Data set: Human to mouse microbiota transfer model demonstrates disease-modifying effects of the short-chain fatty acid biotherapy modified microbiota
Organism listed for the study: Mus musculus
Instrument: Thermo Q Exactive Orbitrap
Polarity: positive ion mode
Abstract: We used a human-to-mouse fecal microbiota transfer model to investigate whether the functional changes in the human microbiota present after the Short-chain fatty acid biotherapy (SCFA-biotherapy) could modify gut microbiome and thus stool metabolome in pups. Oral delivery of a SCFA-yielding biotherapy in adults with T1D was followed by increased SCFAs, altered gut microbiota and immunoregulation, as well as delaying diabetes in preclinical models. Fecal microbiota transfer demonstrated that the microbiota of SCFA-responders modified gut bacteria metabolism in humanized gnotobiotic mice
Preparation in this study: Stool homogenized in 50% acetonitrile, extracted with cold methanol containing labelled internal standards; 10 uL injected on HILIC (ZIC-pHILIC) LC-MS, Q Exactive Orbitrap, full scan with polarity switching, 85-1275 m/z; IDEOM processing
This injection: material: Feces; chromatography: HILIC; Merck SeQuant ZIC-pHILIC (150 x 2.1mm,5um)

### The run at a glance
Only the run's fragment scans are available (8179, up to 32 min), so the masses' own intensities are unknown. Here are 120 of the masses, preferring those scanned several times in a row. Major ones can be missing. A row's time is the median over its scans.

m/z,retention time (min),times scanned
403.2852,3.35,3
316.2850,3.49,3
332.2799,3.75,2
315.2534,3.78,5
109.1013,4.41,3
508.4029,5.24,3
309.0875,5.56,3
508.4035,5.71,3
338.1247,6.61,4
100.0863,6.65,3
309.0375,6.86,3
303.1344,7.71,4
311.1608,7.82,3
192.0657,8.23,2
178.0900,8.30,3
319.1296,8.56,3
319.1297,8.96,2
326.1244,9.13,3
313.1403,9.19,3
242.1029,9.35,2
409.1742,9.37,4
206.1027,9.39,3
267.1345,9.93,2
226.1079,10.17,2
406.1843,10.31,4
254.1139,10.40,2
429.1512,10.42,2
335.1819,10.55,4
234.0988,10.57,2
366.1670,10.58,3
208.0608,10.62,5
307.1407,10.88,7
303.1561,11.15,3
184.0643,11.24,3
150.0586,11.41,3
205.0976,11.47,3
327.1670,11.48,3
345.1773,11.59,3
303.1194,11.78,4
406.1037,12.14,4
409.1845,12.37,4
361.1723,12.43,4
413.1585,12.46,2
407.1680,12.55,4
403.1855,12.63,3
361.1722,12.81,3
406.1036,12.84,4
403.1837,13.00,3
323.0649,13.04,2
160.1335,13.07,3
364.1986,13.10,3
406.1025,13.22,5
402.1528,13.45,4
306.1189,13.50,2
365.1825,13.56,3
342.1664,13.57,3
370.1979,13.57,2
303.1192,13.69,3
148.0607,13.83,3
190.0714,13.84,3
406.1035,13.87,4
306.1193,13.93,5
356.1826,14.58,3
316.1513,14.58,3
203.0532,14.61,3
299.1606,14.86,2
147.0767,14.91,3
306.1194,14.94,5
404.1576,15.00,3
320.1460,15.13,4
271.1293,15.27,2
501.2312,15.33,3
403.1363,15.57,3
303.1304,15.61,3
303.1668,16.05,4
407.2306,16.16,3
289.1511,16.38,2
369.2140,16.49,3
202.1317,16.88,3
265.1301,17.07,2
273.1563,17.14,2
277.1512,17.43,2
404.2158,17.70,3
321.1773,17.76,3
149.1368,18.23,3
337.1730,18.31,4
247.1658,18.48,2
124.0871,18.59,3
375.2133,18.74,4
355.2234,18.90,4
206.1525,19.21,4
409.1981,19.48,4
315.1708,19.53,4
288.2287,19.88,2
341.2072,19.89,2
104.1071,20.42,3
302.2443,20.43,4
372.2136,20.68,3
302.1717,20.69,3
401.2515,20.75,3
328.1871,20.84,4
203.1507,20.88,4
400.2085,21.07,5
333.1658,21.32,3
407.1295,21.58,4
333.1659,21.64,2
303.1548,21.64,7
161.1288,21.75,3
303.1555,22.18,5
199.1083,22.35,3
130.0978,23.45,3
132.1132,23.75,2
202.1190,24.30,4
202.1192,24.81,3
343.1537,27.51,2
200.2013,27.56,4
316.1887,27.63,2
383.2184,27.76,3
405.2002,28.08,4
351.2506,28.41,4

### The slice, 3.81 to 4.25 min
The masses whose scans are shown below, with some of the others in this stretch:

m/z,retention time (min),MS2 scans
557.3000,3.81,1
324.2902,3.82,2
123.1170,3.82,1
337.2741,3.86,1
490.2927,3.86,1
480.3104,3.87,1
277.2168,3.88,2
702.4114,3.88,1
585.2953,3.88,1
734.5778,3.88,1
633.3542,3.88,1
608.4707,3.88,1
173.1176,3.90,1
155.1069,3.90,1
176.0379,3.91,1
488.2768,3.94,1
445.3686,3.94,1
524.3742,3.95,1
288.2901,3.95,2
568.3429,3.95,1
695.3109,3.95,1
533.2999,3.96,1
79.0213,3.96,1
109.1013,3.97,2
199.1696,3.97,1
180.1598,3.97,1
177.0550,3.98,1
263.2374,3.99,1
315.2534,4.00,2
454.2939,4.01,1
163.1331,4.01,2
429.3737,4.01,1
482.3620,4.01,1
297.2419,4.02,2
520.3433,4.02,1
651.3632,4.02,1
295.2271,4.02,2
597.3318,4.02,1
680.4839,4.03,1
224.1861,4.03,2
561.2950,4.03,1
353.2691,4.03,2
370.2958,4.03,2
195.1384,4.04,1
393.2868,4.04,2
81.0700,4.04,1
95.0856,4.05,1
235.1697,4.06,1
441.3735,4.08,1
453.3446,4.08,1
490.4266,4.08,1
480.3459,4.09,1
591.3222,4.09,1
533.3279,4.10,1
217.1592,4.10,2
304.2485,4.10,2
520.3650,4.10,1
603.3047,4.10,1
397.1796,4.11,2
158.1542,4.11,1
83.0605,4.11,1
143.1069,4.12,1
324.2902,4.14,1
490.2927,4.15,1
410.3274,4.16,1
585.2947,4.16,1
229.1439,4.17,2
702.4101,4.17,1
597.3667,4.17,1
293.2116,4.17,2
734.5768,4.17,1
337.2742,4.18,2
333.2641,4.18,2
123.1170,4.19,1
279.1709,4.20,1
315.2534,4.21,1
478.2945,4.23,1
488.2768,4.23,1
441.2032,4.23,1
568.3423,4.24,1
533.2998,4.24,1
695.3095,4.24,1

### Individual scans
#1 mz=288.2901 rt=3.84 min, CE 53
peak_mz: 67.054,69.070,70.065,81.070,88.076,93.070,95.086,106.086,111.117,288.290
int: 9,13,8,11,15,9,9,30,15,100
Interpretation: Best ion formula, uncertain: C17H38NO2+.
Peaks: 288.290 precursor; 111.117 C8H15+; 106.086 C4H12NO2+; 95.086 C7H11+; 93.070 C7H9+; 88.076 C4H10NO+; 81.070 C6H9+; 70.065 C4H8N+; 69.070 C5H9+; 67.054 C5H7+
Structure candidates for C17H34O2 [M+NH4]+, most likely first: FA 17:0, CCCCCCCCCCCCCCCCC(=O)O 0.26; something else 0.74

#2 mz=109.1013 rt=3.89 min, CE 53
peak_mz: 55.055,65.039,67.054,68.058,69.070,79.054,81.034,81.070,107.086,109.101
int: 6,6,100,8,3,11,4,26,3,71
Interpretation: Ion formula C8H13+; adduct and structure open.
Peaks: 109.101 precursor; 81.070 C6H9+ (C2H4 lost); 79.054 C6H7+ (C2H6 lost); 67.054 C5H7+ (C3H6 lost); 65.039 C5H5+ (C3H8 lost); 55.055 C4H7+ (C4H6 lost)

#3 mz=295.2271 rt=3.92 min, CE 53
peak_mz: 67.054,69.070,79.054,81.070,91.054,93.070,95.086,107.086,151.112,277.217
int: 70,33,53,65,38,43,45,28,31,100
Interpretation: Likely formula C18H30O3 ([M+H]+, ion C18H31O3+). Class: Fatty Acyls.
Peaks: 277.217 C18H29O2+ (H2O lost); 151.112 C10H15O+; 107.086 C8H11+; 95.086 C7H11+; 93.070 C7H9+; 91.054 C7H7+; 81.070 C6H9+; 79.054 C6H7+; 69.070 C5H9+; 67.054 C5H7+

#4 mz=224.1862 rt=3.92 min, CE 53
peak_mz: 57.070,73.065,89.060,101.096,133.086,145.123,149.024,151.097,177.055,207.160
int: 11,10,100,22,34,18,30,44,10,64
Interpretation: Best structure, with high confidence: Triethylene glycol monobutyl ether, CCCCOCCOCCOCCO (C10H22O4, [M+NH4]+).
Peaks: 207.160 C10H23O4+ (NH3 lost); 151.097 C6H15O4+ (C4H11N lost); 145.123 C8H17O2+; 101.096 C6H13O+; 89.060 C4H9O2+; 73.065 C4H9O+; 57.070 C4H9+
Structure candidates for C10H22O4 [M+NH4]+, most likely first: Triethylene glycol monobutyl ether, CCCCOCCOCCOCCO 0.94; something else 0.06

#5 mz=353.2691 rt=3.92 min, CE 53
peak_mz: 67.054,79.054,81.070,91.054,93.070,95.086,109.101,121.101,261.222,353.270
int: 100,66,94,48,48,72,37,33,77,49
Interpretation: Ion formula C21H37O4+; adduct and structure open.
Peaks: 353.270 precursor; 261.222 C18H29O+ (C3H8O3 lost); 121.101 C9H13+; 109.101 C8H13+; 95.086 C7H11+; 93.070 C7H9+; 91.054 C7H7+; 81.070 C6H9+; 79.054 C6H7+; 67.054 C5H7+

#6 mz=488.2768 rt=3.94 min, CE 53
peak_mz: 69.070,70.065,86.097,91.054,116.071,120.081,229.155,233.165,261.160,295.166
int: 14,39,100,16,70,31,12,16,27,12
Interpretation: Ranked ion formulas (unconfirmed): C26H38N3O6+, score 0.59. Top candidate: [M+H]+ of C26H37N3O6. Assuming C26H38N3O6+: peaks explained: 295.166 C15H23N2O4+, 261.160 C15H21N2O2+, 233.165 C14H21N2O+, 229.155 C11H21N2O3+, 120.081 C8H10N+, 116.071 C5H10NO2+, 91.054 C7H7+, 86.097 C5H12N+, 70.065 C4H8N+, 69.070 C5H9+. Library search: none.

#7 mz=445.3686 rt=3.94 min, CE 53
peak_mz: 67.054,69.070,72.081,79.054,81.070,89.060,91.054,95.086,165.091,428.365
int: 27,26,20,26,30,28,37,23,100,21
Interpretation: Small ions: 165.091 C10H13O2+, 95.086 C7H11+, 91.054 C7H7+, 89.060 C4H9O2+, 81.070 C6H9+, 79.054 C6H7+, 72.081 C4H10N+, 69.070 C5H9+, 67.054 C5H7+. Commonly read as 91.054 (benzyl or tropylium), 89.060 (polyethylene glycol unit), though other structures fit. No formula scored well. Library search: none. The spectrum may be mixed.

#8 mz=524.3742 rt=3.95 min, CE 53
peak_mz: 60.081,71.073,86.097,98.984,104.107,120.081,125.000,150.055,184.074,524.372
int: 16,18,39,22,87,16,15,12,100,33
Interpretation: Fragments are those of a lysophosphatidylcholine. Mass fits LPC 18:0, C26H54NO7P, as [M+H]+.
Peaks: 524.372 precursor; 184.074 C5H15NO4P+; 150.055 C8H8NO2+; 125.000 C2H6O4P+; 120.081 C8H10N+; 104.107 C5H14NO+; 98.984 H4O4P+; 86.097 C5H12N+; 60.081 C3H10N+

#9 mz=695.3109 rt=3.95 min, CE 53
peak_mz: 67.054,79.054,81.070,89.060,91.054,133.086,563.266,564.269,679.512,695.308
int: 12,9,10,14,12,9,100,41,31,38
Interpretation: Small ions: 133.086 C6H13O3+, 91.054 C7H7+, 89.060 C4H9O2+, 81.070 C6H9+, 79.054 C6H7+, 67.054 C5H7+. No formula scored well. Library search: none.

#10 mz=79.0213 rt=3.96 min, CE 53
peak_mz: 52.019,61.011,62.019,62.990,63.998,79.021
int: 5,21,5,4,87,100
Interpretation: Best structure, with high confidence: Dimethyl sulfoxide, C[S+](C)[O-] (C2H6OS, [M+H]+).
Peaks: 79.021 precursor; 62.990 CH3OS+ (CH4 lost); 61.011 C2H5S+ (H2O lost)
Structure candidates for C2H6OS [M+H]+, most likely first: Dimethyl sulfoxide, C[S+](C)[O-] 0.90; something else 0.10

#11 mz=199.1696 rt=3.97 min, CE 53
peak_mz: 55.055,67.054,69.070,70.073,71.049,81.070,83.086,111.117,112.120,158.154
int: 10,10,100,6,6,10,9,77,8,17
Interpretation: Ion formula C12H23O2+; adduct and structure open.
Peaks: 111.117 C8H15+ (C4H8O2 lost); 83.086 C6H11+; 81.070 C6H9+; 71.049 C4H7O+; 69.070 C5H9+; 67.054 C5H7+; 55.055 C4H7+
Structure candidates for C12H24O3 [M+H-H2O]+, most likely first: CC(C)C(=O)OCC(C)(C)C(O)C(C)C 0.16; something else 0.84

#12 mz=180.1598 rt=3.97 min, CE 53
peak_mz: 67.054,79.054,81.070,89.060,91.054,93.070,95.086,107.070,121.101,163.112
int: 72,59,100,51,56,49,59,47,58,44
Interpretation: Best ion formula, uncertain: C8H22NO3+.
Peaks: 107.070 C4H11O3+ (C4H11N lost); 95.086 C7H11+; 93.070 C7H9+; 89.060 C4H9O2+; 81.070 C6H9+; 79.054 C6H7+; 67.054 C5H7+

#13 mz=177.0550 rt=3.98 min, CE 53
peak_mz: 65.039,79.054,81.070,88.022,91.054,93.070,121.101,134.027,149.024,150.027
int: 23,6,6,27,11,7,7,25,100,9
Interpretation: Ion formula C10H9O3+; adduct and structure open.
Peaks: 149.024 C8H5O3+ (C2H4 lost); 93.070 C7H9+ (C3O3 lost); 91.054 C7H7+ (C3H2O3 lost); 79.054 C6H7+ (C4H2O3 lost); 65.039 C5H5+

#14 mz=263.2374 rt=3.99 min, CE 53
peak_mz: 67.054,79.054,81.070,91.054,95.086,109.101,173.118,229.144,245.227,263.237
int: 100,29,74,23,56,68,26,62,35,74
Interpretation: Ion formula C18H31O+; adduct and structure open. Class: Fatty Acyls.
Peaks: 263.237 precursor; 245.227 C18H29+ (H2O lost); 109.101 C8H13+; 95.086 C7H11+; 91.054 C7H7+; 81.070 C6H9+; 79.054 C6H7+; 67.054 C5H7+

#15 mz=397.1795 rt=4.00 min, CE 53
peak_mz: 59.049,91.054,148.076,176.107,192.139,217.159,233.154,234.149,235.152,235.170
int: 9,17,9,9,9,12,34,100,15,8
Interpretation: Ranked ion formulas (unconfirmed): C19H29N2O5S+, score 0.75. Assuming C19H29N2O5S+: assigned ions: 235.170 C15H23O2+, 234.149 C14H20NO2+, 233.154 C15H21O2+, 217.159 C15H21O+, 192.139 C12H18NO+, 176.107 C11H14NO+, 148.076 C9H10NO+, 91.054 C7H7+, 59.049 C3H7O+. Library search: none.

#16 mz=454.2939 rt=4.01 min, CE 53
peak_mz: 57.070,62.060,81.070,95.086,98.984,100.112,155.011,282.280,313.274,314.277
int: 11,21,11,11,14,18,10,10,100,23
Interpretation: Lipid: LPE 16:0 (C21H44NO7P, [M+H]+).
Peaks: 313.274 C19H37O3+; 282.280 C18H36NO+; 155.011 C3H8O5P+; 100.112 C6H14N+; 98.984 H4O4P+; 95.086 C7H11+; 81.070 C6H9+; 62.060 C2H8NO+; 57.070 C4H9+

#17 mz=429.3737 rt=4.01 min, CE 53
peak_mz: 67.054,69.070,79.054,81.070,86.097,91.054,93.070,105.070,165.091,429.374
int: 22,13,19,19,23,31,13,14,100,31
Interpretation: Small ions: 165.091 C10H13O2+, 105.070 C8H9+, 93.070 C7H9+, 91.054 C7H7+, 86.097 C5H12N+, 81.070 C6H9+, 79.054 C6H7+, 69.070 C5H9+, 67.054 C5H7+. Commonly read as 91.054 (benzyl or tropylium), 86.097 (leucine or isoleucine immonium), though other structures fit. No formula scored well. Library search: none.

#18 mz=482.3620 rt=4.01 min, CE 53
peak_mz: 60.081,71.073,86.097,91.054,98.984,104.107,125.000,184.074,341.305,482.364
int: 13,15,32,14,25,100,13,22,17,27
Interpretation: Ranked ion formulas (unconfirmed): C24H53NO6P+, score 0.69. Top candidate: [M+H]+ of C24H52NO6P. Assuming C24H53NO6P+: assigned ions: 341.305 C21H41O3+, 184.074 C5H15NO4P+, 125.000 C2H6O4P+, 104.107 C5H14NO+, 98.984 H4O4P+, 91.054 C7H7+, 86.097 C5H12N+, 60.081 C3H10N+. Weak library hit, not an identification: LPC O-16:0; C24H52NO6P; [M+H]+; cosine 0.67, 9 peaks. The spectrum may be mixed.

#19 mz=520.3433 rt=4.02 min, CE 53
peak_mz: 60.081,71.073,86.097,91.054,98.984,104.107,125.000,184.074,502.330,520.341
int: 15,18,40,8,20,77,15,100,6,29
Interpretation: Likely formula C26H50NO7P ([M+H]+, ion C26H51NO7P+). Class: Glycerophospholipids.
Peaks: 520.341 precursor; 502.330 C26H49NO6P+ (H2O lost); 184.074 C5H15NO4P+; 125.000 C2H6O4P+; 104.107 C5H14NO+; 98.984 H4O4P+; 91.054 C7H7+; 86.097 C5H12N+; 60.081 C3H10N+

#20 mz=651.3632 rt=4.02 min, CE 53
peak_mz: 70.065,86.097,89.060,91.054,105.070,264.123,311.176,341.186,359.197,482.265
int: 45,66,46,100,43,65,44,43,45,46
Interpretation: Small ions: 105.070 C8H9+, 91.054 C7H7+, 89.060 C4H9O2+, 86.097 C5H12N+, 70.065 C4H8N+. Commonly read as 91.054 (benzyl or tropylium), 89.060 (polyethylene glycol unit), 86.097 (leucine or isoleucine immonium), though other structures fit. Ranked ion formulas (unconfirmed): C35H52N2NaO8+, score 0.17. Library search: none.

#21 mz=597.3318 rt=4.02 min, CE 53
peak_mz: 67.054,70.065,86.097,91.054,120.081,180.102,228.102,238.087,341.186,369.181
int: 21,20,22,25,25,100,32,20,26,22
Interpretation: Small ions: 120.081 C8H10N+, 91.054 C7H7+, 86.097 C5H12N+, 70.065 C4H8N+, 67.054 C5H7+. Commonly read as 120.081 (phenylalanine immonium), 91.054 (benzyl or tropylium), 86.097 (leucine or isoleucine immonium), though other structures fit. No formula scored well. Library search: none.

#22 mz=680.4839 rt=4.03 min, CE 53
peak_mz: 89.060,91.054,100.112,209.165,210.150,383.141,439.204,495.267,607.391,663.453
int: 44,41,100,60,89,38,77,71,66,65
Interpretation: Small ions: 100.112 C6H14N+, 91.054 C7H7+, 89.060 C4H9O2+. Commonly read as 91.054 (benzyl or tropylium), 89.060 (polyethylene glycol unit), though other structures fit. No formula scored well. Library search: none. The spectrum may be mixed.

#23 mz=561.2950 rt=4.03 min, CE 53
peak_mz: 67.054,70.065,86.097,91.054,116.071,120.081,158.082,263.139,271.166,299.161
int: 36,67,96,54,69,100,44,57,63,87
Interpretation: Best ion formula, uncertain: C28H41N4O8+.
Peaks: 299.161 C14H23N2O5+; 271.166 C13H23N2O4+; 263.139 C14H19N2O3+; 158.082 C7H12NO3+; 120.081 C8H10N+; 116.071 C5H10NO2+; 91.054 C7H7+; 86.097 C5H12N+; 70.065 C4H8N+; 67.054 C5H7+

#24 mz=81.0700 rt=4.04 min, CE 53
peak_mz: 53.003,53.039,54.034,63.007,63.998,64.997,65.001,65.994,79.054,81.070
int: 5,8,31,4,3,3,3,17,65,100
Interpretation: Ion formula C6H9+; adduct and structure open. Possibly formed in the source. The spectrum may be mixed.

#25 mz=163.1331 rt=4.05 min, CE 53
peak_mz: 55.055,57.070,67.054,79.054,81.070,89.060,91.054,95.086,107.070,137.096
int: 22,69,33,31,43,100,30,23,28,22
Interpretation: Ion formula C8H19O3+; adduct and structure open.
Peaks: 107.070 C4H11O3+ (C4H8 lost); 95.086 C7H11+; 89.060 C4H9O2+ (C4H10O lost); 81.070 C6H9+; 79.054 C6H7+; 67.054 C5H7+; 57.070 C4H9+; 55.055 C4H7+
Structure candidates for C8H18O3 [M+H]+, most likely first: CC(O)CCOCCC(C)O 0.16; 1-methoxy-3-[(2-methylpropan-2-yl)oxy]propan-2-ol, COCC(O)COC(C)(C)C 0.08; something else 0.76

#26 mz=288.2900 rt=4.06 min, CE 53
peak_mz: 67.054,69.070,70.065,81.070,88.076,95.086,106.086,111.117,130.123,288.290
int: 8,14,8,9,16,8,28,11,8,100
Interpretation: Best ion formula, uncertain: C17H38NO2+.
Peaks: 288.290 precursor; 130.123 C7H16NO+; 111.117 C8H15+; 106.086 C4H12NO2+; 95.086 C7H11+; 88.076 C4H10NO+; 81.070 C6H9+; 70.065 C4H8N+; 69.070 C5H9+; 67.054 C5H7+
Structure candidates for C17H34O2 [M+NH4]+, most likely first: FA 17:0, CCCCCCCCCCCCCCCCC(=O)O 0.26; Methyl hexadecanoate, CCCCCCCCCCCCCCCC(=O)OC 0.04; something else 0.70

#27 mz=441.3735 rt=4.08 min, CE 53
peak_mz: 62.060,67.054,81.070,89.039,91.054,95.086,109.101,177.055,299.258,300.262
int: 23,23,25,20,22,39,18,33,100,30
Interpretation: Small ions: 109.101 C8H13+, 95.086 C7H11+, 91.054 C7H7+, 89.039 C7H5+, 81.070 C6H9+, 67.054 C5H7+, 62.060 C2H8NO+. Commonly read as 91.054 (benzyl or tropylium), though other structures fit. No formula scored well. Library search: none. The spectrum may be mixed.

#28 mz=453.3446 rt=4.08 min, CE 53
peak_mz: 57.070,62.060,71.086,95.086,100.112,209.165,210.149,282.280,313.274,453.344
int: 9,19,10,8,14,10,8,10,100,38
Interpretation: Likely formula C24H44N4O4 ([M+H]+, ion C24H45N4O4+).
Peaks: 453.344 precursor; 313.274 C19H37O3+; 282.280 C18H36NO+; 210.149 C12H20NO2+; 209.165 C12H21N2O+; 100.112 C6H14N+; 95.086 C7H11+; 71.086 C5H11+; 62.060 C2H8NO+; 57.070 C4H9+
Structure candidates for C24H44N4O4 [M+H]+, most likely first: O=C1CCCCC(=O)NCCCCCCNC(=O)CCCCC(=O)NCCCCCCN1 0.18; something else 0.82

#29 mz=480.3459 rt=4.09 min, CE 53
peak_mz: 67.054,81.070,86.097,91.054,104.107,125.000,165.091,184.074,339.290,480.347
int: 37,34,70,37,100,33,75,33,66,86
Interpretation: A weak lead: LPC O-16:1, C24H50NO6P, [M+H]+. The spectrum may be mixed.
Peaks: 480.347 precursor; 339.290 C21H39O3+; 184.074 C5H15NO4P+; 165.091 C10H13O2+; 125.000 C2H6O4P+; 104.107 C5H14NO+; 91.054 C7H7+; 86.097 C5H12N+; 81.070 C6H9+; 67.054 C5H7+

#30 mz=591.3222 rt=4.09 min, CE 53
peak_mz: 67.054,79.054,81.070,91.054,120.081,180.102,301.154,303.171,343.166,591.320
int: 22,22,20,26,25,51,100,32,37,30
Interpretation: Small ions: 120.081 C8H10N+, 91.054 C7H7+, 81.070 C6H9+, 79.054 C6H7+, 67.054 C5H7+. Commonly read as 120.081 (phenylalanine immonium), 91.054 (benzyl or tropylium), though other structures fit. Ranked ion formulas (unconfirmed): C30H47N4O6S+, score 0.20. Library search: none.

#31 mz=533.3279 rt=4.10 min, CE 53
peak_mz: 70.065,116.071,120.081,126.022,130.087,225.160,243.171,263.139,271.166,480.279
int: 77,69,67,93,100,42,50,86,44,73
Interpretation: Small ions: 130.087 C6H12NO2+, 120.081 C8H10N+, 116.071 C5H10NO2+, 70.065 C4H8N+. Commonly read as 120.081 (phenylalanine immonium), 70.065 (proline immonium), though other structures fit. Ranked ion formulas (unconfirmed): C26H49N2O7S+, score 0.09. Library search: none. The spectrum may be mixed.

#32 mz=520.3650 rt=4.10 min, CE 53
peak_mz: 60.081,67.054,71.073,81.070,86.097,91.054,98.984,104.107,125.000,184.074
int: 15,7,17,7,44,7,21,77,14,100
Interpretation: Ranked ion formulas (unconfirmed): C30H50NO6+, score 0.57. Assuming C30H50NO6+: assigned ions: 91.054 C7H7+, 81.070 C6H9+, 67.054 C5H7+. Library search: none. The spectrum may be mixed.

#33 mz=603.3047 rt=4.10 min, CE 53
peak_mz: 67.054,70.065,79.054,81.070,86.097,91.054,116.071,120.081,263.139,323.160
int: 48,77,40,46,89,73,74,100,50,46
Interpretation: Small ions: 120.081 C8H10N+, 116.071 C5H10NO2+, 91.054 C7H7+, 86.097 C5H12N+, 81.070 C6H9+, 79.054 C6H7+, 70.065 C4H8N+, 67.054 C5H7+. Commonly read as 120.081 (phenylalanine immonium), 91.054 (benzyl or tropylium), 86.097 (leucine or isoleucine immonium), though other structures fit. Ranked ion formulas (unconfirmed): C33H44N2NaO7+, score 0.17. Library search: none.

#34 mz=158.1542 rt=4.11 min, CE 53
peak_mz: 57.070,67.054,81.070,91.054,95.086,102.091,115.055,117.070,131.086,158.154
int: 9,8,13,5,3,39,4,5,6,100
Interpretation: Ion formula C9H20NO+; adduct and structure open.
Peaks: 158.154 precursor; 102.091 C5H12NO+ (C4H8 lost); 95.086 C7H11+; 81.070 C6H9+; 67.054 C5H7+; 57.070 C4H9+

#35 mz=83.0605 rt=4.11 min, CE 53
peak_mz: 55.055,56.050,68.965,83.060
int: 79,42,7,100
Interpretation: Likely formula C4H6N2 ([M+H]+, ion C4H7N2+).

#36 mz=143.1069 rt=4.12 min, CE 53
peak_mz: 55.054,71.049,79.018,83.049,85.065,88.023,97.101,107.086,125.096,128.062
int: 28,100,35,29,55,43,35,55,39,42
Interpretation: Likely formula C8H14O2 ([M+H]+, ion C8H15O2+).
Peaks: 125.096 C8H13O+ (H2O lost); 107.086 C8H11+ (2 H2O lost); 97.101 C7H13+ (CH2O2 lost); 85.065 C5H9O+ (C3H6O lost); 83.049 C5H7O+ (C3H8O lost); 71.049 C4H7O+ (C4H8O lost); 55.054 C4H7+ (C4H8O2 lost)

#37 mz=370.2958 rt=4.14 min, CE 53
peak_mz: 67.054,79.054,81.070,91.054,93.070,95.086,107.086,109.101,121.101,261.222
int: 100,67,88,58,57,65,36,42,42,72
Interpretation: Ion formula C21H40NO4+; adduct and structure open.
Peaks: 261.222 C18H29O+; 121.101 C9H13+; 109.101 C8H13+; 107.086 C8H11+; 95.086 C7H11+; 93.070 C7H9+; 91.054 C7H7+; 81.070 C6H9+; 79.054 C6H7+; 67.054 C5H7+

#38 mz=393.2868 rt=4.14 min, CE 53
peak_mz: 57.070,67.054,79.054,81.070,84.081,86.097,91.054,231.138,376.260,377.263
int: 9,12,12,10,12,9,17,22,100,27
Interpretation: Formula only (level 4): C21H36N4O3, [M+H]+.
Peaks: 376.260 C21H34N3O3+ (NH3 lost); 231.138 C15H19O2+; 91.054 C7H7+; 86.097 C5H12N+; 84.081 C5H10N+; 81.070 C6H9+; 79.054 C6H7+; 67.054 C5H7+; 57.070 C4H9+

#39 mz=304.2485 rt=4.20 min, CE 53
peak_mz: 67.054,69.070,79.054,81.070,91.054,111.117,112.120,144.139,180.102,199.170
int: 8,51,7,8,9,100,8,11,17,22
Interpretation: Best ion formula, uncertain: C16H34NO4+. The call may need more than this one scan.
Peaks: 199.170 C12H23O2+; 144.139 C8H18NO+; 111.117 C8H15+; 91.054 C7H7+; 81.070 C6H9+; 79.054 C6H7+; 69.070 C5H9+; 67.054 C5H7+
Structure candidates for C16H30O4 [M+NH4]+, most likely first: 2,2,4-Trimethyl-1,3-pentadienol diisobutyrate, CC(C)C(=O)OCC(C)(C)C(OC(=O)C(C)C)C(C)C 0.12; something else 0.88

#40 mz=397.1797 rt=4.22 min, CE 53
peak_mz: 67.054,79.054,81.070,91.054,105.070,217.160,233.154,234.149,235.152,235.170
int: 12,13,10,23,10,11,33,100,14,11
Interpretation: Ranked ion formulas (unconfirmed): C19H29N2O5S+, score 0.83. Assuming C19H29N2O5S+: fragment formulas: 235.170 C15H23O2+, 234.149 C14H20NO2+, 233.154 C15H21O2+, 217.160 C15H21O+, 105.070 C8H9+, 91.054 C7H7+, 81.070 C6H9+, 79.054 C6H7+, 67.054 C5H7+. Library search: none.

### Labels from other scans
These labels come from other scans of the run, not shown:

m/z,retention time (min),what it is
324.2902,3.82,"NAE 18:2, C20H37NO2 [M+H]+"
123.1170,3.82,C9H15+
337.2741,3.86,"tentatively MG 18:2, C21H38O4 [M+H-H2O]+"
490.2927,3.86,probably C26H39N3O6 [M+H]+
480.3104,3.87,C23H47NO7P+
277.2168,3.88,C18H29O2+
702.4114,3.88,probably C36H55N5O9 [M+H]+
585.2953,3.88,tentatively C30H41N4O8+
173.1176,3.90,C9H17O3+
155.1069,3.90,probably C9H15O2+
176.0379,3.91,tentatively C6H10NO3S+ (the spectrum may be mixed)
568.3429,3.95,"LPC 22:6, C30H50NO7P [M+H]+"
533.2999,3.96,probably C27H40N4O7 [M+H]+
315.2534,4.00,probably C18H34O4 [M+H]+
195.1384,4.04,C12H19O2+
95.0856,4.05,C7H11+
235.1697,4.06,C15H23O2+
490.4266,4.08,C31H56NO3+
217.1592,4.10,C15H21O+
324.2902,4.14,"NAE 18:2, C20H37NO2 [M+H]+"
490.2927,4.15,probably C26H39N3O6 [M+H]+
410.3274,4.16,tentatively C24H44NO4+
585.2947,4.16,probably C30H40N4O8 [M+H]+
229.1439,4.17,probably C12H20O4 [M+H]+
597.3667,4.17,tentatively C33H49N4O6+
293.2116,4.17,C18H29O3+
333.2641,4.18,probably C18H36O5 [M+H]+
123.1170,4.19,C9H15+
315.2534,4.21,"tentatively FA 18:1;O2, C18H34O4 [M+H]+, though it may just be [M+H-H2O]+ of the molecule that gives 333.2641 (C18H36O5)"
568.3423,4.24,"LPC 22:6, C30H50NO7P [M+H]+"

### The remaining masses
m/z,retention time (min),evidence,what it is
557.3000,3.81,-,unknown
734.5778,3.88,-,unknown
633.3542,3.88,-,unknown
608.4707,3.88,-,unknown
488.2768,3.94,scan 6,unknown
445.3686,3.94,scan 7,unknown
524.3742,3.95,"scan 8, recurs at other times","LPC 18:0, C26H54NO7P [M+H]+ (perhaps background, or a peak's tail)"
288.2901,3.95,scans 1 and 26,tentatively C17H38NO2+
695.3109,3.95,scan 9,unknown
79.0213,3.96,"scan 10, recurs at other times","Dimethyl sulfoxide, C2H6OS [M+H]+, usually a lab contaminant (perhaps background, or a peak's tail)"
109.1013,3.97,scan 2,C8H13+
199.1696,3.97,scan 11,C12H23O2+
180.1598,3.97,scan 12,tentatively C8H22NO3+
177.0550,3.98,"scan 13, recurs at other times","C10H9O3+ (perhaps background, or a peak's tail)"
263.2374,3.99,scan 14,C18H31O+
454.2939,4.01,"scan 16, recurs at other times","LPE 16:0, C21H44NO7P [M+H]+ (perhaps background, or a peak's tail)"
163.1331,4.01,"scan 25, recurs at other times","C8H19O3+ (perhaps background, or a peak's tail)"
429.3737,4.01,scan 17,unknown
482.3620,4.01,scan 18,unknown
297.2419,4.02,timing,probably [M+H-H2O]+ of the molecule that gives 315.2534 (C18H34O4)
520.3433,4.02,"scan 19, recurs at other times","probably C26H50NO7P [M+H]+ (perhaps background, or a peak's tail)"
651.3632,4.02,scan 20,unknown
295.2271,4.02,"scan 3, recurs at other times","probably C18H30O3 [M+H]+ (perhaps background, or a peak's tail)"
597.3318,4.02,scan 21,unknown
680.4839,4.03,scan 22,unknown
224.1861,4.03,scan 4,"Triethylene glycol monobutyl ether, C10H22O4 [M+NH4]+, usually a lab contaminant"
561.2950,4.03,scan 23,tentatively C28H41N4O8+
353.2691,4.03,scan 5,C21H37O4+
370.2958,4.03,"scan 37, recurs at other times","C21H40NO4+ (perhaps background, or a peak's tail)"
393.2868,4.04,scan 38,probably C21H36N4O3 [M+H]+
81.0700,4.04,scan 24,probably C6H9+ (the spectrum may be mixed)
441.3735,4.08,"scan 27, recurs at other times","unknown (perhaps background, or a peak's tail)"
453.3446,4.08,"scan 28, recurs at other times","probably C24H44N4O4 [M+H]+ (perhaps background, or a peak's tail)"
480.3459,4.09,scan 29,"tentatively LPC O-16:1, C24H50NO6P [M+H]+ (the spectrum may be mixed)"
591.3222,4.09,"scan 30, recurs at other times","unknown (perhaps background, or a peak's tail)"
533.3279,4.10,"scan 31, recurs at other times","unknown (perhaps background, or a peak's tail)"
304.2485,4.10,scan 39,tentatively C16H34NO4+
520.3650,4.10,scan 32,unknown
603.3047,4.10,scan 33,unknown
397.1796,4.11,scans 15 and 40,unknown
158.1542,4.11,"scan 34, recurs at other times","C9H20NO+ (perhaps background, or a peak's tail)"
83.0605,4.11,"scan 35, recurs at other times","probably C4H6N2 [M+H]+ (perhaps background, or a peak's tail)"
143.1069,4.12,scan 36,probably C8H14O2 [M+H]+
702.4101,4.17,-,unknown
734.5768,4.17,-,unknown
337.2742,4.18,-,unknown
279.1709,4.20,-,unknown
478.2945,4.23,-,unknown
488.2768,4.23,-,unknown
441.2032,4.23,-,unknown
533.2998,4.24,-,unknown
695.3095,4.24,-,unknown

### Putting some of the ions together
- At 4.00 min, 2 masses probably come from one molecule, C18H34O4: 315.2534 [M+H]+ and 297.2419 [M+H-H2O]+.